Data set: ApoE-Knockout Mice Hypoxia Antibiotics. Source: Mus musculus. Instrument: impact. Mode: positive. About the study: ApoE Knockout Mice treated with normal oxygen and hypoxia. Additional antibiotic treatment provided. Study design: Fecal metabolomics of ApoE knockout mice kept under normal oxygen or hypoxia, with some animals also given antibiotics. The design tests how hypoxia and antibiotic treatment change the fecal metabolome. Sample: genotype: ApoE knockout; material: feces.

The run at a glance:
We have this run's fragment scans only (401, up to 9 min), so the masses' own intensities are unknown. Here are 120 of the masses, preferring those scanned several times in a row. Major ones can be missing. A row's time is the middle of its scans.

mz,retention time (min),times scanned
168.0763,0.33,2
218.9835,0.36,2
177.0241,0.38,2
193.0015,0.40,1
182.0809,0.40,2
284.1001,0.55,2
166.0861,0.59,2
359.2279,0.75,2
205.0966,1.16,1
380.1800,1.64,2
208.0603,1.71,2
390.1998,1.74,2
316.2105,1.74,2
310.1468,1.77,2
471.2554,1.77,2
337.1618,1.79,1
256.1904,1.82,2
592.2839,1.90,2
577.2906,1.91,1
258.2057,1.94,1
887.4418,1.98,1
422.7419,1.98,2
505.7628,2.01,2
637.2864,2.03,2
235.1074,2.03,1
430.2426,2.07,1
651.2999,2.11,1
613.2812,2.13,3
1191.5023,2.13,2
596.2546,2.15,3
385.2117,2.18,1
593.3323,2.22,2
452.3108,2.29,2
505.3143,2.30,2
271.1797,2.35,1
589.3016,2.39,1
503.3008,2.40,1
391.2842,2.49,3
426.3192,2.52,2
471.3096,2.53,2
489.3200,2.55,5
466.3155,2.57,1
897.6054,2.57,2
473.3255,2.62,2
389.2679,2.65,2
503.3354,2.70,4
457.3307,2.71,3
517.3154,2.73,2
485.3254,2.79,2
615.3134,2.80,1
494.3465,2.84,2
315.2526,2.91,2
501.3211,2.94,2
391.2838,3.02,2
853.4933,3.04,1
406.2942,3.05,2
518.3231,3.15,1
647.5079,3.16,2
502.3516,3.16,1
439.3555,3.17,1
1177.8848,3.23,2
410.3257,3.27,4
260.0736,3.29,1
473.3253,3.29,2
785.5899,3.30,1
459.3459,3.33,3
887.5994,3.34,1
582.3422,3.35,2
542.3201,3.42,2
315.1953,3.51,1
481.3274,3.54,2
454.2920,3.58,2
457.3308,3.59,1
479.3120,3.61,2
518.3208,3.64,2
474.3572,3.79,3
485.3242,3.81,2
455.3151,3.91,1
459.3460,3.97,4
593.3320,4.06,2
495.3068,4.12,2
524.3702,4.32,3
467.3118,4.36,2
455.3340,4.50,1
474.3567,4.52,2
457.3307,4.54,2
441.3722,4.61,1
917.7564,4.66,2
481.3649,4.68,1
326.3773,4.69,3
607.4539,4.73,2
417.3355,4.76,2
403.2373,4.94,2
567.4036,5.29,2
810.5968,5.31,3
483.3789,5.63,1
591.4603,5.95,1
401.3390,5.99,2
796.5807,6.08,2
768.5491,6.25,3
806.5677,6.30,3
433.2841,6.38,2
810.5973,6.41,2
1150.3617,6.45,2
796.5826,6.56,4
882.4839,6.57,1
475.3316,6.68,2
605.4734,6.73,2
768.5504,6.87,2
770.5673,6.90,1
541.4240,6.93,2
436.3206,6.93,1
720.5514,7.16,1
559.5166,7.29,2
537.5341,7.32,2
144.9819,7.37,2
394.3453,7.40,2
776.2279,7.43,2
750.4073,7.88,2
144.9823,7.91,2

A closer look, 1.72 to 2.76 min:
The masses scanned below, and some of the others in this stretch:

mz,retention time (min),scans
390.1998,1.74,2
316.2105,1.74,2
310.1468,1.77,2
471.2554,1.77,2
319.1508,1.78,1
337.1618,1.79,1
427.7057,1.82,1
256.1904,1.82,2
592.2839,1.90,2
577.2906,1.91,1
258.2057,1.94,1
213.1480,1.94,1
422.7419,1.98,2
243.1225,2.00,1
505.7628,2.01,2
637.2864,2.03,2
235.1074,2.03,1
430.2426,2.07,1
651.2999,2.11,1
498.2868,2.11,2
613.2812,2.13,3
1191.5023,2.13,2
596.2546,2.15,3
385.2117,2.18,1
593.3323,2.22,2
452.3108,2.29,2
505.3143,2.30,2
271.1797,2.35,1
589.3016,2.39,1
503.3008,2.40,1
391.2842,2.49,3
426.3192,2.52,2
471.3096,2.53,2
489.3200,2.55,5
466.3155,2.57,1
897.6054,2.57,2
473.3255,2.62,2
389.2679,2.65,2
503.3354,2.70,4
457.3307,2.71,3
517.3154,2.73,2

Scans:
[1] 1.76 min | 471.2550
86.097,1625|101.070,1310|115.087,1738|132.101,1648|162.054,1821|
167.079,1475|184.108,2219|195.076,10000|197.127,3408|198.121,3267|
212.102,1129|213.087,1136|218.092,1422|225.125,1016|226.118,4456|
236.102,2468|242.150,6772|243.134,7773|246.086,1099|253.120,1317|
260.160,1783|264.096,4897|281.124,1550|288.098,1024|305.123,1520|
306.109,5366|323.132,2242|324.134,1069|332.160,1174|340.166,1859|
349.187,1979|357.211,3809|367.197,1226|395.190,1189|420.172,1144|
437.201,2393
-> Ion C20H35N6O7+, likely [M+H]+ of C20H34N6O7; structure open. Confidence 0.84.
Ranked candidates for C20H34N6O7 [M+H]+:
- CC(C)CC(NC(=O)C(CCC(N)=O)NC(=O)C1CCCN1C(=O)C(N)CC(N)=O)C(=O)O (in silico): 12%
- CCC(C)C(NC(=O)C(CCC(N)=O)NC(=O)C1CCCN1C(=O)C(N)CC(N)=O)C(=O)O (in silico): 7%
- not listed: 81%
Peak assignments:
- 86.097: C5H12N+
- 101.070: C4H9N2O+
- 115.087: C5H11N2O+
- 132.101: C6H14NO2+
- 162.054: C9H8NO2+
- 184.108: C8H14N3O2+
- 195.076: C9H11N2O3+
- 197.127: C8H15N5O+•
- 198.121: C7H14N6O+•
- 212.102: C9H14N3O3+
- 218.092: C11H12N3O2+
- 225.125: C11H17N2O3+
- 226.118: C10H16N3O3+
- 236.102: C11H14N3O3+
- 242.150: C11H20N3O3+
- 253.120: C13H13N6+
- 260.160: C11H22N3O4+
- 281.124: C12H17N4O4+
- 305.123: C11H19N3O7+•
- 306.109: C16H18O6+•
- 323.132: C9H19N6O7+
- 332.160: C17H22N3O4+
- 340.166: C19H22N3O3+
- 349.187: C17H25N4O4+
- 357.211: C11H29N6O7+
- 367.197: C17H27N4O5+
- 395.190: C18H27N4O6+ (C2H8N2O lost)

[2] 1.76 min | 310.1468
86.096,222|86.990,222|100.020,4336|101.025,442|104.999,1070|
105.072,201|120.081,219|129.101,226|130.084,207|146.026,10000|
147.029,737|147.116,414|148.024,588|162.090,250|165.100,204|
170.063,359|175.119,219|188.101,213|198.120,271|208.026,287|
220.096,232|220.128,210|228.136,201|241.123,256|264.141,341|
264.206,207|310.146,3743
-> Tentative composition C16H24NO3S+. A better scan would help confirm this. Confidence 0.81.
Ranked candidates for C16H23NO3S [M+H]+:
- CCC(C)(C)c1ccc(OCC2NC(C(=O)O)CS2)cc1: 11%
- not listed: 89%
Peak assignments:
- 146.026: C5H8NO2S+
- 147.116: C11H15+
- 310.146: precursor

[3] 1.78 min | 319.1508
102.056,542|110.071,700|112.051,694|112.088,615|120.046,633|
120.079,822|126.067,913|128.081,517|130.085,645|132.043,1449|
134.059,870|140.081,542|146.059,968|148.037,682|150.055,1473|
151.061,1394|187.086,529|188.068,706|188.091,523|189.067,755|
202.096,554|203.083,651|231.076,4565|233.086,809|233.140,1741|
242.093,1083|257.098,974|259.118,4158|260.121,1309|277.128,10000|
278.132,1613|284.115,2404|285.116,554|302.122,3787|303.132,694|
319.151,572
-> Tentative composition C14H19N6O3+. A better scan would help confirm this. Confidence 0.72.
Peak assignments:
- 102.056: C4H8NO2+
- 110.071: C5H8N3+
- 112.051: C4H6N3O+
- 128.081: C5H10N3O+
- 132.043: C8H6NO+
- 134.059: C8H8NO+
- 146.059: C9H8NO+
- 150.055: C8H8NO2+
- 151.061: C6H7N4O+
- 187.086: C11H11N2O+
- 202.096: C11H12N3O+
- 231.076: C12H11N2O3+ (C2H8N4 lost)
- 233.140: C12H17N4O+ (C2H2N2O2 lost)
- 242.093: C13H12N3O2+ (CH7N3O lost)
- 259.118: C13H15N4O2+ (CH4N2O lost)
- 277.128: C13H17N4O3+ (CH2N2 lost)
- 284.115: C14H14N5O2+ (H2O + NH3 lost)
- 319.151: precursor

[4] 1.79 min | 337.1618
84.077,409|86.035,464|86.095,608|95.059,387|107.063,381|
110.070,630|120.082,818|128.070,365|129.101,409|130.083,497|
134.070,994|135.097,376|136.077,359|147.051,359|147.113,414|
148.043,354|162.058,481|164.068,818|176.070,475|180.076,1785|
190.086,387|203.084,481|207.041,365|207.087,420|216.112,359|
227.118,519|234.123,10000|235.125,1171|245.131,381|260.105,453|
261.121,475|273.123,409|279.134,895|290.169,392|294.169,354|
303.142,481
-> Tentative composition C16H26NaO6+. Another ion of the same compound would help confirm this. Confidence 0.90.
Peak assignments:
- 207.087: C8H15O6+

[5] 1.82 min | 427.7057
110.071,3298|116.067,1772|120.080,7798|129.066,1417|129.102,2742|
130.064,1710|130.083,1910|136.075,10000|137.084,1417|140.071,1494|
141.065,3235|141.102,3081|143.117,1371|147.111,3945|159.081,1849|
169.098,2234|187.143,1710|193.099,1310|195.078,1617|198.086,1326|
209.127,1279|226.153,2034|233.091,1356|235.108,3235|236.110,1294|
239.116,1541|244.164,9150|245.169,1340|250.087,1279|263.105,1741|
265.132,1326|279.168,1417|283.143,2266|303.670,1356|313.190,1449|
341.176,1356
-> By mass alone: 141.065 C6H9N2O2+, 140.071 C7H10NO2+, 130.064 C9H8N+, 120.080 C8H10N+. Often a marker: 130.064 (indole methylene), 120.080 (phenylalanine immonium); isomers are possible.

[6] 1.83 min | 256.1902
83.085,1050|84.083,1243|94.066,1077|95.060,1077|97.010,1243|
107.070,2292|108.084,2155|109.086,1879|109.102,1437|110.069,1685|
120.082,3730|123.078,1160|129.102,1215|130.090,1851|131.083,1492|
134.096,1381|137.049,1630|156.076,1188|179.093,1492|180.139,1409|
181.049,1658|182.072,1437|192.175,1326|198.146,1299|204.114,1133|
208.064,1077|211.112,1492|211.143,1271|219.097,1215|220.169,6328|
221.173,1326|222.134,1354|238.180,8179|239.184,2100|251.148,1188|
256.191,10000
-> Ion formula C14H26NO3+; adduct and structure open. Much of the strong signal is not assigned to this ion.

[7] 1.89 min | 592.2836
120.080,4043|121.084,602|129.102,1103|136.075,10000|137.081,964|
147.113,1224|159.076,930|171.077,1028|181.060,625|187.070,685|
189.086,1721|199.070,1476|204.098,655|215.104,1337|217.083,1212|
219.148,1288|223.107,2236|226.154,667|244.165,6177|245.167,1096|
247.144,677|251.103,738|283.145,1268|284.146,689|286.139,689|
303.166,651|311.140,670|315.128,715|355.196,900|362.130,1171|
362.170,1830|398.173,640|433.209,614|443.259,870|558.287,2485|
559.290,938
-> By mass alone: 159.076 C6H11N2O3+.

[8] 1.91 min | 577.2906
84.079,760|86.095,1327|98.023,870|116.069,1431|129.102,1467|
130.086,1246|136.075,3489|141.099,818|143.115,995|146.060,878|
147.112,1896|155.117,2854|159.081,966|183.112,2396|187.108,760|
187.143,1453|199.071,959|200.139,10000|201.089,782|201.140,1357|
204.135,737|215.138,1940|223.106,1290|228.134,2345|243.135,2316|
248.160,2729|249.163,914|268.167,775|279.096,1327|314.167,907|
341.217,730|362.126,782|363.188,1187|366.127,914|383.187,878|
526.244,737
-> By mass alone: 147.112 C6H15N2O2+, 98.023 C4H4NO2+, 86.095 C5H12N+.

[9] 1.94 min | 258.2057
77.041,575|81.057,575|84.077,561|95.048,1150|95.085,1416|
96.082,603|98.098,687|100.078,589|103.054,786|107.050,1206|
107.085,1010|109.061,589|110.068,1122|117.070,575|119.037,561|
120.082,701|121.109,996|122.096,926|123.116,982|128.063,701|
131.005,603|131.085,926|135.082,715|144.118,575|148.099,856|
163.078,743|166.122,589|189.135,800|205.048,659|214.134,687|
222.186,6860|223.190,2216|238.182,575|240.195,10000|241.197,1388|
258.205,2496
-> Ion formula C14H28NO3+; adduct and structure open. Confidence 0.95.
Peak assignments:
- 95.048: C6H7O+
- 95.085: C7H11+
- 103.054: C8H7+
- 107.050: C7H7O+
- 107.085: C8H11+
- 117.070: C9H9+
- 120.082: C8H10N+
- 122.096: C8H12N+
- 131.085: C10H11+
- 222.186: C14H24NO+ (2 H2O lost)
- 240.195: C14H26NO2+ (H2O lost)
- 258.205: precursor

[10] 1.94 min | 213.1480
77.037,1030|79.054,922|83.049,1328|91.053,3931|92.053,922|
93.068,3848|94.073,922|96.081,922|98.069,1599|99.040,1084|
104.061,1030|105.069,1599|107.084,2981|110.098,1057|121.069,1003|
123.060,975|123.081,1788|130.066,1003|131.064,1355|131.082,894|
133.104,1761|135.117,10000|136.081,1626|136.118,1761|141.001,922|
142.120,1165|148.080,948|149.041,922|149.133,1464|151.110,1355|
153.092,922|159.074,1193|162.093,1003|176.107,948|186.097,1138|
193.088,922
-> Tentative composition C12H21O3+.

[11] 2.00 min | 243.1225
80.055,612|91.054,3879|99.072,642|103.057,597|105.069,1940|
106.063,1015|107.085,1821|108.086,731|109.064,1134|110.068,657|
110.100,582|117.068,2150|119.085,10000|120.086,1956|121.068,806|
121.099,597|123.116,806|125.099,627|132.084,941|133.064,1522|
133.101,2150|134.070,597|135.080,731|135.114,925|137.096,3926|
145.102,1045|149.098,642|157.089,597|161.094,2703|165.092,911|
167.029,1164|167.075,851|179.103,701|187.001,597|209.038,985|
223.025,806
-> Ion C12H19O5+, likely [M+H]+ of C12H18O5; structure open. Confidence 0.71.
Peak assignments:
- 91.054: C7H7+
- 107.085: C8H11+
- 119.085: C9H11+
- 123.116: C9H15+
- 133.064: C9H9O+
- 133.101: C10H13+
- 135.080: C9H11O+
- 137.096: C9H13O+
- 145.102: C11H13+
- 165.092: C10H13O2+ (C2H6O3 lost)

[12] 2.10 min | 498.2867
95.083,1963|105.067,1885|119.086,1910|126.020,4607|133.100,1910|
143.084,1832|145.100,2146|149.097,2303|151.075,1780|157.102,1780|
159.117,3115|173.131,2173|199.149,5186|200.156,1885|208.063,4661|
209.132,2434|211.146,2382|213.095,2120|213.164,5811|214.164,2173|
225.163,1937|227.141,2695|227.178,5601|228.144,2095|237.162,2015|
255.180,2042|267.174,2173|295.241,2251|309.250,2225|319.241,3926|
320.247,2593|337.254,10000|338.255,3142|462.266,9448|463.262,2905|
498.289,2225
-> Ion formula C26H44NO6S+; adduct and structure open. Confidence 0.98. Class: Steroids and steroid derivatives.
Peak assignments:
- 119.086: C9H11+
- 149.097: C10H13O+
- 151.075: C9H11O2+
- 157.102: C12H13+
- 159.117: C12H15+
- 199.149: C15H19+
- 200.156: C15H20+•
- 208.063: C7H14NO4S+
- 209.132: C16H17+
- 213.095: C11H17O2S+
- 213.164: C16H21+
- 225.163: C17H21+
- 267.174: C19H23O+
- 295.241: C22H31+
- 319.241: C24H31+
- 462.266: C26H40NO4S+ (2 H2O lost)
- 498.289: precursor

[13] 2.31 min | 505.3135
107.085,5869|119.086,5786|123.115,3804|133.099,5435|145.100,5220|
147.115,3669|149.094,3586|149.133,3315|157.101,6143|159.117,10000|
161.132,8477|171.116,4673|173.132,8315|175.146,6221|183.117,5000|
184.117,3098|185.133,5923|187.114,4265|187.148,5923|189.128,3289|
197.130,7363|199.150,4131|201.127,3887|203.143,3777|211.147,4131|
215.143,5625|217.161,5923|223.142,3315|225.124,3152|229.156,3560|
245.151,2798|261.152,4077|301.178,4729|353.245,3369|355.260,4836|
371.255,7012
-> Ion formula C29H45O7+; adduct and structure open. Confidence 0.99.
Ranked candidates for C29H44O7 [M+H]+:
- COC(=O)CCC(C)C1CCC2C3C(OC(C)=O)CC4CC(OC(C)=O)CCC4(C)C3CC(=O)C12C: 5%
- COC(=O)CCC(C)C1CCC2C3C(OC(C)=O)CC4C(OC(C)=O)C(=O)CCC4(C)C3CCC12C: 4%
- COC(=O)CCC(C)C1CCC2C3CCC4CC(OC(C)=O)CCC4(C)C3C(=O)C(OC(C)=O)C12C: 4%
- not listed: 87%
Peak assignments:
- 107.085: C8H11+
- 119.086: C9H11+
- 145.100: C11H13+
- 149.133: C11H17+
- 157.101: C12H13+
- 159.117: C12H15+
- 161.132: C12H17+
- 171.116: C13H15+
- 173.132: C13H17+
- 183.117: C14H15+
- 185.133: C14H17+
- 187.148: C14H19+
- 189.128: C13H17O+
- 201.127: C14H17O+
- 203.143: C14H19O+
- 211.147: C16H19+
- 215.143: C15H19O+
- 301.178: C19H25O3+

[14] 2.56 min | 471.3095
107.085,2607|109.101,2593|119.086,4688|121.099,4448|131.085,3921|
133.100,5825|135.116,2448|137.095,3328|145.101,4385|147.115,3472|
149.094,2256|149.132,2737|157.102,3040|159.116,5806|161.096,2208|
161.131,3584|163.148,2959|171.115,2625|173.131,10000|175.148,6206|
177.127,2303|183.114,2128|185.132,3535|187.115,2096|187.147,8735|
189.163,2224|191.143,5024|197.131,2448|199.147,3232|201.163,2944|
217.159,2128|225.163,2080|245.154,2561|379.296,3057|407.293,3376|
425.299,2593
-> Ion formula C29H43O5+; adduct and structure open. Confidence 0.99.
Peak assignments:
- 107.085: C8H11+
- 109.101: C8H13+
- 119.086: C9H11+
- 131.085: C10H11+
- 133.100: C10H13+
- 135.116: C10H15+
- 145.101: C11H13+
- 149.132: C11H17+
- 157.102: C12H13+
- 161.096: C11H13O+
- 163.148: C12H19+
- 173.131: C13H17+
- 175.148: C13H19+
- 177.127: C12H17O+
- 185.132: C14H17+
- 187.147: C14H19+
- 189.163: C14H21+
- 191.143: C13H19O+
- 197.131: C15H17+
- 201.163: C15H21+
- 217.159: C15H21O+
- 225.163: C17H21+
- 245.154: C16H21O2+
- 407.293: C28H39O2+ (CH2O2 + H2O lost)

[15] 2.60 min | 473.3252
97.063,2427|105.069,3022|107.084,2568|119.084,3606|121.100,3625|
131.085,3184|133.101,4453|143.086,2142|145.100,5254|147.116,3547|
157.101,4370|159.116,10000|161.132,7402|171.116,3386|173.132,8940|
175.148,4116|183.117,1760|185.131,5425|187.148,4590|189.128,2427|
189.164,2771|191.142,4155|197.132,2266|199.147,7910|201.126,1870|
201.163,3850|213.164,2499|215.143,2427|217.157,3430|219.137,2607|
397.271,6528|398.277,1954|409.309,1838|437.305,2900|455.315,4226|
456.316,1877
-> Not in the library, but it fragments like Dumortierigenin (CC1(C)CC(O)C23CC(OC2=O)C2(C)C(=CCC4C5(C)CCC(O)C(C)(C)C5CCC42C)C3C1) offset by +1.9793 = +O -CH2. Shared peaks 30, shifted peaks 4. Formula C29H44O5, [M+H]+. The link is tentative.
Peak assignments:
- 105.069: C8H9+
- 131.085: C10H11+
- 133.101: C10H13+
- 143.086: C11H11+
- 145.100: C11H13+
- 147.116: C11H15+
- 157.101: C12H13+
- 159.116: C12H15+
- 161.132: C12H17+
- 171.116: C13H15+
- 173.132: C13H17+
- 175.148: C13H19+
- 183.117: C14H15+
- 185.131: C14H17+
- 187.148: C14H19+
- 189.128: C13H17O+
- 189.164: C14H21+
- 191.142: C13H19O+
- 197.132: C15H17+
- 199.147: C15H19+
- 201.126: C14H17O+
- 201.163: C15H21+
- 213.164: C16H21+
- 215.143: C15H19O+
- 219.137: C14H19O2+
- 437.305: C29H41O3+ (2 H2O lost)

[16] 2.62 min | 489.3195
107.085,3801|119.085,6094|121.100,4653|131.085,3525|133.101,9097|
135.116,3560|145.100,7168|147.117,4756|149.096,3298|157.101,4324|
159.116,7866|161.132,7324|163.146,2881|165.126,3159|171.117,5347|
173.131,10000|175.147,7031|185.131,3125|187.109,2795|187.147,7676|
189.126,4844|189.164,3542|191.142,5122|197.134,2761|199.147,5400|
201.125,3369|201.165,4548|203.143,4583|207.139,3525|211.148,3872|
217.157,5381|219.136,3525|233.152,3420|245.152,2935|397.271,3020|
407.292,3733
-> Ion formula C29H45O6+; adduct and structure open. Confidence 0.97.
Ranked candidates for C29H44O6 [M+H]+:
- CC1(C)CCC2(C(=O)O)CCC3=C(CCC4C3(C)CCC3C4(C)CC(O)C(O)C3(C)C(=O)O)C2C1: 16%
- not listed: 84%
Peak assignments:
- 107.085: C8H11+
- 119.085: C9H11+
- 131.085: C10H11+
- 133.101: C10H13+
- 135.116: C10H15+
- 147.117: C11H15+
- 149.096: C10H13O+
- 157.101: C12H13+
- 161.132: C12H17+
- 171.117: C13H15+
- 173.131: C13H17+
- 175.147: C13H19+
- 185.131: C14H17+
- 189.164: C14H21+
- 191.142: C13H19O+
- 199.147: C15H19+
- 203.143: C14H19O+
- 207.139: C13H19O2+
- 211.148: C16H19+
- 233.152: C15H21O2+
- 245.152: C16H21O2+
- 407.292: C28H39O2+

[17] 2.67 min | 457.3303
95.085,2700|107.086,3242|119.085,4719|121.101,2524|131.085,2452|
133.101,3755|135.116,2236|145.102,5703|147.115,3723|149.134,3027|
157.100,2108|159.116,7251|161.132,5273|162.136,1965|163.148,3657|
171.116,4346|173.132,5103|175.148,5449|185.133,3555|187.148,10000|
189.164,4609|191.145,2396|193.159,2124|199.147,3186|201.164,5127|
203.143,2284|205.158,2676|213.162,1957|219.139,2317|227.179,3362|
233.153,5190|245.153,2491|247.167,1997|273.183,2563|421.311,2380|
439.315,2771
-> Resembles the [M+H]+ spectrum of Dumortierigenin (CC1(C)CC(O)C23CC(OC2=O)C2(C)C(=CCC4C5(C)CCC(O)C(C)(C)C5CCC42C)C3C1, m/z 471.3469); the precursor differs by -CH2. (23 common, 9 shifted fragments) That gives C29H44O4 ([M+H]+). The scaffold is a hypothesis.
Peak assignments:
- 95.085: C7H11+
- 107.086: C8H11+
- 119.085: C9H11+
- 121.101: C9H13+
- 131.085: C10H11+
- 133.101: C10H13+
- 135.116: C10H15+
- 145.102: C11H13+
- 159.116: C12H15+
- 161.132: C12H17+
- 163.148: C12H19+
- 171.116: C13H15+
- 173.132: C13H17+
- 175.148: C13H19+
- 185.133: C14H17+
- 187.148: C14H19+
- 189.164: C14H21+
- 201.164: C15H21+
- 203.143: C14H19O+
- 213.162: C16H21+
- 227.179: C17H23+
- 245.153: C16H21O2+
- 421.311: C29H41O2+ (2 H2O lost)

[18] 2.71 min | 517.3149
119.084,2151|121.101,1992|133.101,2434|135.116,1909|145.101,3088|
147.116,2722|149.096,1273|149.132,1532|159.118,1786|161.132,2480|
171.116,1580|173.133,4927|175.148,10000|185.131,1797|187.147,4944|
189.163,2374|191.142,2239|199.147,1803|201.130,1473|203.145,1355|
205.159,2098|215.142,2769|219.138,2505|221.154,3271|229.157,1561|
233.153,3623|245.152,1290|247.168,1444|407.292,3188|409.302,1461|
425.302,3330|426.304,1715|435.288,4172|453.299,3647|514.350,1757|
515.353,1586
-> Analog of ilexgeninA (CC1CCC2(C(=O)O)CCC3(C)C(=CCC4C5(C)CCC(O)C(C)(C(=O)O)C5CCC43C)C2C1(C)O); mass difference +13.9793, +O -H2. 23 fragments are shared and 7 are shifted. Formula C30H44O7, [M+H]+. Treat the relationship as a lead only.
Peak assignments:
- 121.101: C9H13+
- 133.101: C10H13+
- 145.101: C11H13+
- 147.116: C11H15+
- 149.096: C10H13O+
- 149.132: C11H17+
- 161.132: C12H17+
- 171.116: C13H15+
- 173.133: C13H17+
- 175.148: C13H19+
- 187.147: C14H19+
- 189.163: C14H21+
- 191.142: C13H19O+
- 199.147: C15H19+
- 215.142: C15H19O+
- 219.138: C14H19O2+
- 221.154: C14H21O2+
- 233.153: C15H21O2+
- 247.168: C16H23O2+
- 407.292: C28H39O2+
- 435.288: C29H39O3+
- 453.299: C29H41O4+ (CH2O2 + H2O lost)

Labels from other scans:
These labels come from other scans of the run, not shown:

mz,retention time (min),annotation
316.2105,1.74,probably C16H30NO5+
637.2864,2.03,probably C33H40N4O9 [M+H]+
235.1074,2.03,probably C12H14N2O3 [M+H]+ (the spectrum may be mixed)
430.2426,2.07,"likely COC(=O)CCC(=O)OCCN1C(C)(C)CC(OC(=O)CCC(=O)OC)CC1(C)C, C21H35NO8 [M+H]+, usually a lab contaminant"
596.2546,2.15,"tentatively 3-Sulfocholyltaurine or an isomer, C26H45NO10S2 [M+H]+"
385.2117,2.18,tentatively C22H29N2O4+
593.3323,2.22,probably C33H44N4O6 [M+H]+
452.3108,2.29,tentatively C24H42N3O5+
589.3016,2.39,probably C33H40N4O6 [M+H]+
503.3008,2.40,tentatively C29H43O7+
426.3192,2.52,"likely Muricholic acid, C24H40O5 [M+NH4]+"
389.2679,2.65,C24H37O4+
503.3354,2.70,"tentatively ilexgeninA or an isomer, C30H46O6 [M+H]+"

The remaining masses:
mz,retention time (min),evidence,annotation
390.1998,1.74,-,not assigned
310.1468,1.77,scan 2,tentatively C16H24NO3S+
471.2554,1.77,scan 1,probably C20H34N6O7 [M+H]+
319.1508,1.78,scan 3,tentatively C14H19N6O3+
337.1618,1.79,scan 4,tentatively C16H26NaO6+
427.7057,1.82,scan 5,not assigned
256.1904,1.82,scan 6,probably C14H26NO3+ (the spectrum may be mixed)
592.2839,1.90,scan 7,not assigned
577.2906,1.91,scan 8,not assigned
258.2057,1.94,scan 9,C14H28NO3+
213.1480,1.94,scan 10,tentatively C12H21O3+
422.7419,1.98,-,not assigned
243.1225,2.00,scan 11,probably C12H18O5 [M+H]+
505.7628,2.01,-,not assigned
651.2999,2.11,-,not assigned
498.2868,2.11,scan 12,C26H44NO6S+
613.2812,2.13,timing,probably [M+NH4]+ of the molecule that gives 596.2546 (tentatively 3-Sulfocholyltaurine or an isomer)
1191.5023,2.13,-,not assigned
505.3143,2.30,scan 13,C29H45O7+
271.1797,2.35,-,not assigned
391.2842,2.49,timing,probably [M+H-H2O]+ of the molecule that gives 426.3192 (likely Muricholic acid)
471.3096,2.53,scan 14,C29H43O5+
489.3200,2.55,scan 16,C29H45O6+
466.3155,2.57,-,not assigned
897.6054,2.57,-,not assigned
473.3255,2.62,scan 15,probably C29H44O5 [M+H]+
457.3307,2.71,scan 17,probably C29H44O4 [M+H]+
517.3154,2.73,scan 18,probably C30H44O7 [M+H]+

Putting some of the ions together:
- At 2.15 min, 2 masses probably come from one molecule, tentatively 3-Sulfocholyltaurine or an isomer (C26H45NO10S2): 596.2546 [M+H]+ and 613.2812 [M+NH4]+.
- At 2.52 min, 2 masses probably come from one molecule, likely Muricholic acid (C24H40O5): 426.3192 [M+NH4]+ and 391.2842 [M+H-H2O]+.